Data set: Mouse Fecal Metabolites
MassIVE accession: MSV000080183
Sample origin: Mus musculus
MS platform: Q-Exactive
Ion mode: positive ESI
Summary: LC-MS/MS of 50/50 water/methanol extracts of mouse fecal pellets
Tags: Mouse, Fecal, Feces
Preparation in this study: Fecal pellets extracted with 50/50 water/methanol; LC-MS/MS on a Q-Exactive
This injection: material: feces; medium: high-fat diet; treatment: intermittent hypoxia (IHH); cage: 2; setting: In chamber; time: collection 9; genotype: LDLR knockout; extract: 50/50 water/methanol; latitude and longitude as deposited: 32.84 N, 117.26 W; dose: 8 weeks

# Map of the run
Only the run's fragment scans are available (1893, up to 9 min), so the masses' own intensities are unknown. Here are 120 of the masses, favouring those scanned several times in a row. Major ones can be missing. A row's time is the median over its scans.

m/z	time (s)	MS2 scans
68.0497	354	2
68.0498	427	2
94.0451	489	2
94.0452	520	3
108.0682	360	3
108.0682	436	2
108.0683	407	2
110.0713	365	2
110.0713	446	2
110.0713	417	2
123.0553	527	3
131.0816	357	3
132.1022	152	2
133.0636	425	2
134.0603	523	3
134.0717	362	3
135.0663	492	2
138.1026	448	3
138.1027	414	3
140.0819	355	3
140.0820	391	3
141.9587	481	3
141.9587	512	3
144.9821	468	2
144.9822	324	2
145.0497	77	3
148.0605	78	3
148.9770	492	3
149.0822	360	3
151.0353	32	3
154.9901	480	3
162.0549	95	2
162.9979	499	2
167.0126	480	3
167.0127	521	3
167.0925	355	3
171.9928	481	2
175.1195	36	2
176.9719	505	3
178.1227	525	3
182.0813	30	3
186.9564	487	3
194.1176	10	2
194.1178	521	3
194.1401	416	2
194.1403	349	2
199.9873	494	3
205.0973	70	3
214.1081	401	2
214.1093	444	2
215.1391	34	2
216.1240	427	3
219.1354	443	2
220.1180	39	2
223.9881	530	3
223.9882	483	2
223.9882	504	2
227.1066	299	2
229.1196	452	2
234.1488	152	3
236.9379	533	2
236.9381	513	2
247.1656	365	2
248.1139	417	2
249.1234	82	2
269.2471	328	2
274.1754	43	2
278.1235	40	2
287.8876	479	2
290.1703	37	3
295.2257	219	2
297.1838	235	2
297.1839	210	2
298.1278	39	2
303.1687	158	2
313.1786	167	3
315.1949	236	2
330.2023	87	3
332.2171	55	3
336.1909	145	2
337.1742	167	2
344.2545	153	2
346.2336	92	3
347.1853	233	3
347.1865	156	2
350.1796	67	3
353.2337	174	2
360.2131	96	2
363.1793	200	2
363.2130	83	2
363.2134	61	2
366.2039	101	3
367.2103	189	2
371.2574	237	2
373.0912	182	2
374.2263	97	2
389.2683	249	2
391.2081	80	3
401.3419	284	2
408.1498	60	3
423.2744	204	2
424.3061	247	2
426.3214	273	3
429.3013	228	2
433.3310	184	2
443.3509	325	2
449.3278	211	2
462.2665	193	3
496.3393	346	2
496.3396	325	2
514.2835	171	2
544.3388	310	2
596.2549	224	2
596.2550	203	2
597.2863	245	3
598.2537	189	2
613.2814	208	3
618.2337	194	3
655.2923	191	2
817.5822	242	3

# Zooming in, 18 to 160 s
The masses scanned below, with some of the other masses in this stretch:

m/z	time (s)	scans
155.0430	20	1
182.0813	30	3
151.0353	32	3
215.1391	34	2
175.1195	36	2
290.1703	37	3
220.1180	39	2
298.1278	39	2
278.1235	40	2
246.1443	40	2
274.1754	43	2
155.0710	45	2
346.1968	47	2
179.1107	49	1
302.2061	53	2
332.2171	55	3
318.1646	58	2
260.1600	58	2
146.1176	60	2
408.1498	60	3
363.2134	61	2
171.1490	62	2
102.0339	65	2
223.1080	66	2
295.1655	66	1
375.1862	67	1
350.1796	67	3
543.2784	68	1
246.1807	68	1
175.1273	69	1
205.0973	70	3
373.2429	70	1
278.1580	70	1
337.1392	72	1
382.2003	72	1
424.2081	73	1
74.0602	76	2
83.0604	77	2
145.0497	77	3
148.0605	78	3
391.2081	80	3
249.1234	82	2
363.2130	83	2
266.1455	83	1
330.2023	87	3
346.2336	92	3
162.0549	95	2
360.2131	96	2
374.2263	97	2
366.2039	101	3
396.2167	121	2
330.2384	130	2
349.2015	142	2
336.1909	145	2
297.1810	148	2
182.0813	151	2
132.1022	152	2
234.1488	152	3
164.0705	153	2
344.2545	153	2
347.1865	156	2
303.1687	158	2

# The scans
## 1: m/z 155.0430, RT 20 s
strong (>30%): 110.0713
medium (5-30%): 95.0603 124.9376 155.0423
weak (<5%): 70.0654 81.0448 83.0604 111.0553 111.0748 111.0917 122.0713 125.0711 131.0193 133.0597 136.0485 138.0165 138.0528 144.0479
Composition C4H8N2NaO3+; not identified further. Some main peaks are unassigned, so the spectrum may be mixed.

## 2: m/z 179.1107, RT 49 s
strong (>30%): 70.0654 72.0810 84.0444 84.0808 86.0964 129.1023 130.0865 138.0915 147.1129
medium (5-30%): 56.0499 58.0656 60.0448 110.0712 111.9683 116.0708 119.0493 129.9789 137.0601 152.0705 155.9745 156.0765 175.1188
No formula scored well. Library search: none.

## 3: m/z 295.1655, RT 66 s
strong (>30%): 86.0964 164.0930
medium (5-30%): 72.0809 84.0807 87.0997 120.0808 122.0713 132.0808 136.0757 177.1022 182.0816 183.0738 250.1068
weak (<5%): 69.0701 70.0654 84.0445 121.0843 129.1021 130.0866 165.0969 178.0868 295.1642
Likely formula C15H22N2O4 ([M+H]+, ion C15H23N2O4+). Class: Carboxylic acids and derivatives.
Fragment ions:
m/z 295.1642 C15H23N2O4+ (precursor)
m/z 250.1068 C13H16NO4+ (loss of C2H7N)
m/z 182.0816 C9H12NO3+ (loss of C6H11NO)
m/z 177.1022 C10H13N2O+ (loss of C5H10O3)
m/z 136.0757 C8H10NO+ (loss of C7H13NO3)
m/z 132.0808 C9H10N+ (loss of C6H13NO4)
m/z 120.0808 C8H10N+ (loss of C7H13NO4)
m/z 86.0964 C5H12N+
m/z 84.0807 C5H10N+
m/z 84.0445 C4H6NO+
m/z 72.0809 C4H10N+
m/z 70.0654 C4H8N+
m/z 69.0701 C5H9+
Possible structures for C15H22N2O4 [M+H]+ (probability):
0.27 Ile-Tyr, CCC(C)C(N)C(=O)NC(Cc1ccc(O)cc1)C(=O)O
0.11 H-Leu-Tyr-OH, CC(C)CC(N)C(=O)NC(Cc1ccc(O)cc1)C(=O)O
0.62 not listed

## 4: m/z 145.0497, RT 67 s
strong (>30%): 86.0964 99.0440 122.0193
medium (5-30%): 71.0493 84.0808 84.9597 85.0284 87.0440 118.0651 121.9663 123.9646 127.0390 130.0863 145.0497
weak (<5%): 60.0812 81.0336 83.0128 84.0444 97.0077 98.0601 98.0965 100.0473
Mass differences fit H2O to 127.0390, CH2O2 to 99.0440, C2H2O3 to 71.0493. Small ions: 87.0440 C4H7O2+, 85.0284 C4H5O2+. No formula scored well. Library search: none.

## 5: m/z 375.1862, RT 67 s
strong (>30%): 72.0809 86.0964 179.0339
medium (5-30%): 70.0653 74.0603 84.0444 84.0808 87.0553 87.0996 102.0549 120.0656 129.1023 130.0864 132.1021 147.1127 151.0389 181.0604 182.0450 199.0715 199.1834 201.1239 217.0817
Likely formula C15H26N4O7 ([M+H]+, ion C15H27N4O7+). A better scan would help confirm this.
Fragment ions:
m/z 217.0817 C8H13N2O5+ (loss of C7H14N2O2)
m/z 201.1239 C9H17N2O3+ (loss of C6H10N2O4)
m/z 199.0715 C8H11N2O4+ (loss of C7H16N2O3)
m/z 182.0450 C8H8NO4+ (loss of C7H19N3O3)
m/z 181.0604 C8H9N2O3+ (loss of C7H18N2O4)
m/z 151.0389 C8H7O3+
m/z 147.1127 C6H15N2O2+
m/z 132.1021 C6H14NO2+
m/z 130.0864 C6H12NO2+
m/z 129.1023 C6H13N2O+
m/z 120.0656 C4H10NO3+
m/z 102.0549 C4H8NO2+
m/z 87.0553 C3H7N2O+
m/z 86.0964 C5H12N+
m/z 84.0808 C5H10N+
m/z 84.0444 C4H6NO+
m/z 74.0603 C3H8NO+
m/z 72.0809 C4H10N+
m/z 70.0653 C4H8N+

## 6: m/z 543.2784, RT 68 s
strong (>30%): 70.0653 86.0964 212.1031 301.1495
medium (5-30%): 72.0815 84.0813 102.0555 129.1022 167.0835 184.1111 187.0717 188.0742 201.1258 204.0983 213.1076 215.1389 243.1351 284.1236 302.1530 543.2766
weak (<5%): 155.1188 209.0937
Likely formula C23H38N6O9 ([M+H]+, ion C23H39N6O9+).
Fragment ions:
m/z 543.2766 C23H39N6O9+ (precursor)
m/z 284.1236 C12H18N3O5+
m/z 215.1389 C10H19N2O3+
m/z 212.1031 C9H14N3O3+
m/z 204.0983 C7H14N3O4+
m/z 184.1111 C13H14N+
m/z 129.1022 C6H13N2O+
m/z 102.0555 C4H8NO2+
m/z 86.0964 C5H12N+
m/z 84.0813 C5H10N+
m/z 72.0815 C4H10N+
m/z 70.0653 C4H8N+

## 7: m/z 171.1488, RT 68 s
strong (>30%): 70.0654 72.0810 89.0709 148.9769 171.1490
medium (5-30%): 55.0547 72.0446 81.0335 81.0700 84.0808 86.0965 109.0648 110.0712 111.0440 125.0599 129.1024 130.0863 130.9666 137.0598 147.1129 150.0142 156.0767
Likely formula C9H18N2O ([M+H]+, ion C9H19N2O+).
Fragment ions:
m/z 171.1490 C9H19N2O+ (precursor)
m/z 129.1024 C6H13N2O+ (loss of C3H6)
m/z 89.0709 C3H9N2O+ (loss of C6H10)
m/z 86.0965 C5H12N+ (loss of C4H7NO)
m/z 84.0808 C5H10N+ (loss of C4H9NO)
m/z 81.0700 C6H9+ (loss of C3H10N2O)
m/z 81.0335 C5H5O+
m/z 72.0810 C4H10N+ (loss of C5H9NO)
m/z 72.0446 C3H6NO+ (loss of C6H13N)
m/z 70.0654 C4H8N+ (loss of C5H11NO)
m/z 55.0547 C4H7+ (loss of C5H12N2O)
Possible structures for C9H18N2O [M+H]+ (probability):
0.15 CC(C)C(N)C(=O)N1CCCC1
0.85 not listed

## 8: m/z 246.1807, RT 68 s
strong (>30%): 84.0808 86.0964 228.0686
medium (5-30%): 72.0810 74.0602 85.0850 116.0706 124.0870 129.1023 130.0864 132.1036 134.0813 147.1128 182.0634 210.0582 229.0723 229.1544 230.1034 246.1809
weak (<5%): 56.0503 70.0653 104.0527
[M+H]+ of C11H23N3O3; a weak lead is Lysylvaline, CC(C)C(NC(=O)C(N)CCCCN)C(=O)O or something close to it. Class: Carboxylic acids and derivatives.
Fragment ions:
m/z 246.1809 C11H24N3O3+ (precursor)
m/z 229.1544 C11H21N2O3+ (loss of NH3)
m/z 147.1128 C6H15N2O2+ (loss of C5H9NO)
m/z 134.0813 C5H12NO3+ (loss of C6H12N2)
m/z 130.0864 C6H12NO2+ (loss of C5H12N2O)
m/z 129.1023 C6H13N2O+ (loss of C5H11NO2)
m/z 124.0870 C6H10N3+
m/z 116.0706 C5H10NO2+ (loss of C6H14N2O)
m/z 86.0964 C5H12N+ (loss of C6H12N2O3)
m/z 84.0808 C5H10N+ (loss of C6H14N2O3)
m/z 74.0602 C3H8NO+ (loss of C8H16N2O2)
m/z 72.0810 C4H10N+ (loss of C7H14N2O3)
m/z 70.0653 C4H8N+ (loss of C7H16N2O3)
m/z 56.0503 C3H6N+ (loss of C8H18N2O3)
Possible structures for C11H23N3O3 [M+H]+ (probability):
0.24 Lysylvaline, CC(C)C(NC(=O)C(N)CCCCN)C(=O)O
0.76 not listed

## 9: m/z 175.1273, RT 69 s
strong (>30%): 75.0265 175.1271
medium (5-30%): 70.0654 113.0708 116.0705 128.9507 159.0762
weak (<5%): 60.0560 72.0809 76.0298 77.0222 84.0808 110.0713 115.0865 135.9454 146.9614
Ion formula probably C8H19N2S+.
Fragment ions:
m/z 175.1271 C8H19N2S+ (precursor)
m/z 84.0808 C5H10N+ (loss of C3H9NS)
m/z 75.0265 C3H7S+ (loss of C5H12N2)
m/z 70.0654 C4H8N+ (loss of C4H11NS)

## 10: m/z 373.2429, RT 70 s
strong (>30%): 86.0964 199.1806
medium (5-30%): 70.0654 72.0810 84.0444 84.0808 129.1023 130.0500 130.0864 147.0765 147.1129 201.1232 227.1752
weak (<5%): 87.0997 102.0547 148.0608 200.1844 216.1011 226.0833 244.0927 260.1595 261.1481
[M+H]+ of C17H32N4O5; a weak lead is Ile-Ile-Gln, CCC(C)C(N)C(=O)NC(C(=O)NC(CCC(N)=O)C(=O)O)C(C)CC or something close to it. A better scan would help confirm this.
Fragment ions:
m/z 227.1752 C12H23N2O2+ (loss of C5H10N2O3)
m/z 201.1232 C9H17N2O3+ (loss of C8H16N2O2)
m/z 199.1806 C11H23N2O+ (loss of C6H10N2O4)
m/z 148.0608 C5H10NO4+
m/z 147.1129 C6H15N2O2+
m/z 147.0765 C5H11N2O3+
m/z 130.0864 C6H12NO2+
m/z 130.0500 C5H8NO3+
m/z 129.1023 C6H13N2O+
m/z 102.0547 C4H8NO2+
m/z 86.0964 C5H12N+
m/z 84.0808 C5H10N+
m/z 84.0444 C4H6NO+
m/z 72.0810 C4H10N+
m/z 70.0654 C4H8N+
Possible structures for C17H32N4O5 [M+H]+ (probability):
0.10 Ile-Ile-Gln, CCC(C)C(N)C(=O)NC(C(=O)NC(CCC(N)=O)C(=O)O)C(C)CC
0.03 Ile-Leu-Gln, CCC(C)C(N)C(=O)NC(CC(C)C)C(=O)NC(CCC(N)=O)C(=O)O
0.03 Leu-Leu-Gln, CC(C)CC(N)C(=O)NC(CC(C)C)C(=O)NC(CCC(N)=O)C(=O)O
0.84 not listed

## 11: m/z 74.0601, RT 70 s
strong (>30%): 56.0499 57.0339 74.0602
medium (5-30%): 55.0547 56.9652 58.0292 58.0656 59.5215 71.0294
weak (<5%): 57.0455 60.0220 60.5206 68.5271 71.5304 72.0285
Likely formula C3H7NO ([M+H]+, ion C3H8NO+).
Fragment ions:
m/z 74.0602 C3H8NO+ (precursor)
m/z 58.0292 C2H4NO+ (loss of CH4)
m/z 57.0339 C3H5O+ (loss of NH3)
m/z 56.0499 C3H6N+ (loss of H2O)
Possible structures for C3H7NO [M+H]+ (probability):
0.26 Aminoacetone, CC(=O)CN
0.04 Propanamide, CCC(N)=O
0.03 3-Aminopropanal, NCCC=O
0.67 not listed

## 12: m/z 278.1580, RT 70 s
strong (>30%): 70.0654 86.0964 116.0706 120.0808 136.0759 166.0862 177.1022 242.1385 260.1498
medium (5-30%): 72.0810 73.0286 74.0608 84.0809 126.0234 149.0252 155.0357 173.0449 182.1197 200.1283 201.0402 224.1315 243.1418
Likely formula C12H23NO6 ([M+H]+, ion C12H24NO6+). A better scan would help confirm this.
Fragment ions:
m/z 260.1498 C12H22NO5+ (loss of H2O)
m/z 242.1385 C12H20NO4+ (loss of 2 H2O)
m/z 200.1283 C10H18NO3+ (loss of C2H6O3)
m/z 166.0862 C9H12NO2+
m/z 136.0759 C8H10NO+
m/z 120.0808 C8H10N+
m/z 116.0706 C5H10NO2+ (loss of C7H14O4)
m/z 86.0964 C5H12N+ (loss of C7H12O6)
m/z 84.0809 C5H10N+ (loss of C7H14O6)
m/z 74.0608 C3H8NO+
m/z 73.0286 C3H5O2+
m/z 72.0810 C4H10N+
m/z 70.0654 C4H8N+

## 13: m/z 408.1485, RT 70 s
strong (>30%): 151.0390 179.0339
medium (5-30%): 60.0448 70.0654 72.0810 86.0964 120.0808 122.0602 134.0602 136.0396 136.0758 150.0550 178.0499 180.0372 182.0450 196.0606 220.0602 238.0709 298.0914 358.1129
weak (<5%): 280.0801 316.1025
Likely formula C16H25NO11 ([M+H]+, ion C16H26NO11+). Class: Organooxygen compounds.
Fragment ions:
m/z 358.1129 C15H20NO9+
m/z 316.1025 C13H18NO8+ (loss of C3H8O3)
m/z 298.0914 C13H16NO7+
m/z 280.0801 C13H14NO6+
m/z 220.0602 C11H10NO4+
m/z 196.0606 C9H10NO4+
m/z 182.0450 C8H8NO4+
m/z 179.0339 C9H7O4+
m/z 178.0499 C9H8NO3+
m/z 151.0390 C8H7O3+
m/z 150.0550 C8H8NO2+
m/z 136.0758 C8H10NO+
m/z 136.0396 C7H6NO2+
m/z 134.0602 C8H8NO+
m/z 122.0602 C7H8NO+
m/z 120.0808 C8H10N+
m/z 86.0964 C5H12N+
m/z 72.0810 C4H10N+
m/z 70.0654 C4H8N+
m/z 60.0448 C2H6NO+
Possible structures for C16H25NO11 [M+H]+ (probability):
0.08 COC1(C(=O)O)CC(O)C(NC(C)=O)C(C(OC(C)=O)C(O)COC(C)=O)O1 (in silico)
0.04 COC1(C(=O)O)CC(OC(C)=O)C(NC(C)=O)C(C(O)C(O)COC(C)=O)O1
0.88 not listed

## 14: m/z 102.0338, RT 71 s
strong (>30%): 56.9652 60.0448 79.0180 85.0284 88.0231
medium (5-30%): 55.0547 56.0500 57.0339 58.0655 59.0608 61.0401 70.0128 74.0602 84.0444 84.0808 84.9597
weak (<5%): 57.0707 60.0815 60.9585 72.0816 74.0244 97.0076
No formula scored well. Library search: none.

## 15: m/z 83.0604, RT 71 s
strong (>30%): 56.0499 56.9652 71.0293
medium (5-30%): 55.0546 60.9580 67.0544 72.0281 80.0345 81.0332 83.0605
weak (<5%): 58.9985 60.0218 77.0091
Ion formula probably C4H7N2+. The call may need more than this one scan. Some main peaks are unassigned, so the spectrum may be mixed.

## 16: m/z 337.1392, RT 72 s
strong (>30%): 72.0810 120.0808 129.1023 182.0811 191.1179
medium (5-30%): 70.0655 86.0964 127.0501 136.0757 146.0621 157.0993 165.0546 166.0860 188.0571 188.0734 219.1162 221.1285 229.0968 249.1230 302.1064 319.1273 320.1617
Likely formula C16H20N2O6 ([M+H]+, ion C16H21N2O6+).
Fragment ions:
m/z 319.1273 C16H19N2O5+ (loss of H2O)
m/z 249.1230 C13H17N2O3+ (loss of C3H4O3)
m/z 229.0968 C13H13N2O2+ (loss of C3H8O4)
m/z 221.1285 C12H17N2O2+ (loss of C4H4O4)
m/z 191.1179 C11H15N2O+ (loss of C5H6O5)
m/z 188.0571 C10H8N2O2+•
m/z 182.0811 C9H12NO3+ (loss of C7H9NO3)
m/z 166.0860 C9H12NO2+ (loss of C7H9NO4)
m/z 165.0546 C9H9O3+ (loss of C7H12N2O3)
m/z 136.0757 C8H10NO+
m/z 129.1023 C6H13N2O+
m/z 127.0501 C5H7N2O2+
m/z 120.0808 C8H10N+
m/z 86.0964 C5H12N+
m/z 72.0810 C4H10N+
m/z 70.0655 C4H8N+

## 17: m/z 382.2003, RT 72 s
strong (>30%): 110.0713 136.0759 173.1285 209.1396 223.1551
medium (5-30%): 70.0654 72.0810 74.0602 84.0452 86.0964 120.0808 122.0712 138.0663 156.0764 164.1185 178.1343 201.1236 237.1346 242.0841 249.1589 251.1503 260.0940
[M+H]+ of C18H27N3O6; a weak lead is Leu-Tyr-Ser, CC(C)CC(N)C(=O)NC(Cc1ccc(O)cc1)C(=O)NC(CO)C(=O)O or something close to it.
Fragment ions:
m/z 251.1503 C11H23O6+ (loss of C7H5N3)
m/z 249.1589 C14H21N2O2+ (loss of C4H7NO4)
m/z 237.1346 C10H21O6+ (loss of C8H7N3)
m/z 223.1551 C10H23O5+ (loss of C8H5N3O)
m/z 209.1396 C9H21O5+ (loss of C9H7N3O)
m/z 201.1236 C9H17N2O3+ (loss of C9H11NO3)
m/z 178.1343 C10H16N3+
m/z 173.1285 C8H17N2O2+
m/z 164.1185 C9H14N3+
m/z 156.0764 C6H10N3O2+
m/z 138.0663 C6H8N3O+
m/z 136.0759 C8H10NO+
m/z 122.0712 C6H8N3+
m/z 120.0808 C8H10N+
m/z 110.0713 C5H8N3+
m/z 86.0964 C5H12N+
m/z 84.0452 C4H6NO+
m/z 74.0602 C3H8NO+
m/z 72.0810 C4H10N+
m/z 70.0654 C4H8N+

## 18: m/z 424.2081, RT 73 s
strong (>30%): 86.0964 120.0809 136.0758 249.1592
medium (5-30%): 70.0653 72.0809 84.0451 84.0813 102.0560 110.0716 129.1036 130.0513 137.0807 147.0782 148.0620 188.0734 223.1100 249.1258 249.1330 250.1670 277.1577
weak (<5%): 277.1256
[M+H]+ of C20H29N3O7; a weak lead is Tyr-Leu-Glu, CC(C)CC(NC(=O)C(N)Cc1ccc(O)cc1)C(=O)NC(CCC(=O)O)C(=O)O or something close to it. Class: Polypeptides.
Fragment ions:
m/z 277.1577 C18H19N3+•
m/z 250.1670 C14H22N2O2+•
m/z 249.1592 C14H21N2O2+ (loss of C6H9NO5)
m/z 249.1330 C11H21O6+ (loss of C9H9N3O)
m/z 249.1258 C18H17O+
m/z 148.0620 C8H8N2O+•
m/z 147.0782 C8H9N3+•
m/z 136.0758 C8H10NO+
m/z 120.0809 C8H10N+
m/z 110.0716 C5H8N3+
m/z 102.0560 C4H8NO2+
m/z 86.0964 C5H12N+
m/z 84.0813 C5H10N+
m/z 84.0451 C4H6NO+
m/z 72.0809 C4H10N+
m/z 70.0653 C4H8N+
Possible structures for C20H29N3O7 [M+H]+ (probability):
0.10 Tyr-Leu-Glu, CC(C)CC(NC(=O)C(N)Cc1ccc(O)cc1)C(=O)NC(CCC(=O)O)C(=O)O
0.04 Leu-Tyr-Glu, CC(C)CC(N)C(=O)NC(Cc1ccc(O)cc1)C(=O)NC(CCC(=O)O)C(=O)O
0.04 Tyr-Ile-Glu, CCC(C)C(NC(=O)C(N)Cc1ccc(O)cc1)C(=O)NC(CCC(=O)O)C(=O)O
0.82 not listed

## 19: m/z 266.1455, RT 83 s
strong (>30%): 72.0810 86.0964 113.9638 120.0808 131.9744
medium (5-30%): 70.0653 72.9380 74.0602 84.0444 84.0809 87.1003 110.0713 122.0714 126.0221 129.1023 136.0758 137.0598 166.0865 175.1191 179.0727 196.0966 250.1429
No formula scored well. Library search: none.

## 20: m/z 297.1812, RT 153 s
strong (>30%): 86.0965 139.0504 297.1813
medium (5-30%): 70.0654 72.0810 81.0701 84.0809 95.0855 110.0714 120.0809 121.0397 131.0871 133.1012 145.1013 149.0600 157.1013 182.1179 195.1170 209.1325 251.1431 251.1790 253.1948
Composition C15H25N2O4+; not identified further.
Fragment ions:
m/z 297.1813 C15H25N2O4+ (precursor)
m/z 182.1179 C10H16NO2+ (loss of C5H9NO2)
m/z 157.1013 C12H13+
m/z 149.0600 C9H9O2+ (loss of C6H16N2O2)
m/z 145.1013 C11H13+ (loss of C4H12N2O4)
m/z 139.0504 C6H7N2O2+ (loss of C9H18O2)
m/z 133.1012 C10H13+ (loss of C5H12N2O4)
m/z 121.0397 C6H5N2O+ (loss of C9H20O3)
m/z 120.0809 C8H10N+ (loss of C7H15NO4)
m/z 95.0855 C7H11+
m/z 86.0965 C5H12N+
m/z 84.0809 C5H10N+
m/z 81.0701 C6H9+
m/z 72.0810 C4H10N+
m/z 70.0654 C4H8N+

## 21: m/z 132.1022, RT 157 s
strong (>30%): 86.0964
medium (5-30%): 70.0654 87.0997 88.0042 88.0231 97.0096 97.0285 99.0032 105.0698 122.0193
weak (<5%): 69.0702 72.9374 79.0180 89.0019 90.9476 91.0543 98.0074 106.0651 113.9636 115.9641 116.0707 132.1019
Likely formula C6H13NO2 ([M+H]+, ion C6H14NO2+). Class: Carboxylic acids and derivatives.
Fragment ions:
m/z 132.1019 C6H14NO2+ (precursor)
m/z 116.0707 C5H10NO2+ (loss of CH4)
m/z 86.0964 C5H12N+ (loss of CH2O2)
m/z 70.0654 C4H8N+ (loss of C2H6O2)
m/z 69.0702 C5H9+ (loss of CH5NO2)
Possible structures for C6H13NO2 [M+H]+ (probability):
0.49 Leucine, CC(C)CC(N)C(=O)O
0.08 Isoleucine, CCC(C)C(N)C(=O)O
0.03 Norleucine, CCCCC(N)C(=O)O
0.40 not listed

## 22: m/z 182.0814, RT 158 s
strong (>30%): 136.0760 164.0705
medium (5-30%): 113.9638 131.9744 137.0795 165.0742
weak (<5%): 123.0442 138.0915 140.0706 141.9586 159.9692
Composition C9H12NO3+; not identified further.
Fragment ions:
m/z 164.0705 C9H10NO2+ (loss of H2O)
m/z 136.0760 C8H10NO+ (loss of CH2O2)

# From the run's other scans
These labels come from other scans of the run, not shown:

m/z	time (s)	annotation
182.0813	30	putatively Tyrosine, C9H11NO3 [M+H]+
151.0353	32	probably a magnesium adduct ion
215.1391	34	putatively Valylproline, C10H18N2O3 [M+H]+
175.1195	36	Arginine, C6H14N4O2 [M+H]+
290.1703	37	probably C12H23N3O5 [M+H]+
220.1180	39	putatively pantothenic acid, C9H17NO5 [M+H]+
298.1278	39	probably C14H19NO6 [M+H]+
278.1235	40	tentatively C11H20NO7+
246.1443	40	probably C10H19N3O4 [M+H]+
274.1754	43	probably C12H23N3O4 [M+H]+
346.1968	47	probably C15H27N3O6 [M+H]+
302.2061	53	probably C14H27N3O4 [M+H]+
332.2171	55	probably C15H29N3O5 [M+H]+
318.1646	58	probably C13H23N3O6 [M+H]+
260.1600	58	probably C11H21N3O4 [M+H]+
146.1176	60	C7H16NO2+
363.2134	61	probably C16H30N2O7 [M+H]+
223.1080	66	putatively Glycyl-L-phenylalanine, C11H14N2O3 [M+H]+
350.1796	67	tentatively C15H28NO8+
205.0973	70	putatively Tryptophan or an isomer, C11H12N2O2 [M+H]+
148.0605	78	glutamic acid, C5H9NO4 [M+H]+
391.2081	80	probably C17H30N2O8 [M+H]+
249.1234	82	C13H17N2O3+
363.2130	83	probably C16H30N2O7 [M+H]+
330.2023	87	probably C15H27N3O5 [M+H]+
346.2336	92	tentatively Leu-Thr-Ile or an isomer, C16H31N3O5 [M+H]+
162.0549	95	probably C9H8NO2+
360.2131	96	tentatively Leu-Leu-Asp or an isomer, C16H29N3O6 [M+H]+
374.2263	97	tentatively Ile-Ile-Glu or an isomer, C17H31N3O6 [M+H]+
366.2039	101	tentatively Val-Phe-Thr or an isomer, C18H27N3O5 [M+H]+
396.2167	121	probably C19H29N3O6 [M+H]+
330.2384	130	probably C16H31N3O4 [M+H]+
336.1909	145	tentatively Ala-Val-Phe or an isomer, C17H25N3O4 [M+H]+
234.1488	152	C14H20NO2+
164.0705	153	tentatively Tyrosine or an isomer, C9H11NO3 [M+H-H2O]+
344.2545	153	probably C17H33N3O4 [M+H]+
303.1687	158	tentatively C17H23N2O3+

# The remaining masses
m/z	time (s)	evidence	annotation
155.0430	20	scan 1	probably C4H8N2NaO3+ (the spectrum may be mixed)
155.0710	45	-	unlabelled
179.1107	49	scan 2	unlabelled
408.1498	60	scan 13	probably C16H25NO11 [M+H]+
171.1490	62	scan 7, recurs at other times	probably C9H18N2O [M+H]+ (perhaps background, or a peak's tail)
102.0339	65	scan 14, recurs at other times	unlabelled (perhaps background, or a peak's tail)
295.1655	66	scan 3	probably C15H22N2O4 [M+H]+
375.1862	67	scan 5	probably C15H26N4O7 [M+H]+
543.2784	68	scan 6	probably C23H38N6O9 [M+H]+
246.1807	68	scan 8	tentatively Lysylvaline or an isomer, C11H23N3O3 [M+H]+
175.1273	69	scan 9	tentatively C8H19N2S+
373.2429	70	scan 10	tentatively Ile-Ile-Gln or an isomer, C17H32N4O5 [M+H]+
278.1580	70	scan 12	probably C12H23NO6 [M+H]+
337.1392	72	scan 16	probably C16H20N2O6 [M+H]+
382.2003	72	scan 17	tentatively Leu-Tyr-Ser or an isomer, C18H27N3O6 [M+H]+
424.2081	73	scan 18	tentatively Tyr-Leu-Glu or an isomer, C20H29N3O7 [M+H]+
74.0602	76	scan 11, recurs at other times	probably C3H7NO [M+H]+ (perhaps background, or a peak's tail)
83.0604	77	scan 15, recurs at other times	tentatively C4H7N2+ (the spectrum may be mixed) (perhaps background, or a peak's tail)
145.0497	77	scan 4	unlabelled
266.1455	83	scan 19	unlabelled
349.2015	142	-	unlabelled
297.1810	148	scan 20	C15H25N2O4+
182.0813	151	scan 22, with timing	probably [M+H]+ of the molecule that gives 164.0705 (tentatively Tyrosine or an isomer)
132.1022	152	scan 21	probably C6H13NO2 [M+H]+
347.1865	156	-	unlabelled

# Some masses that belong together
- At 153 s, 2 masses probably come from one molecule, tentatively Tyrosine or an isomer (C9H11NO3): 164.0705 [M+H-H2O]+ and 182.0813 [M+H]+.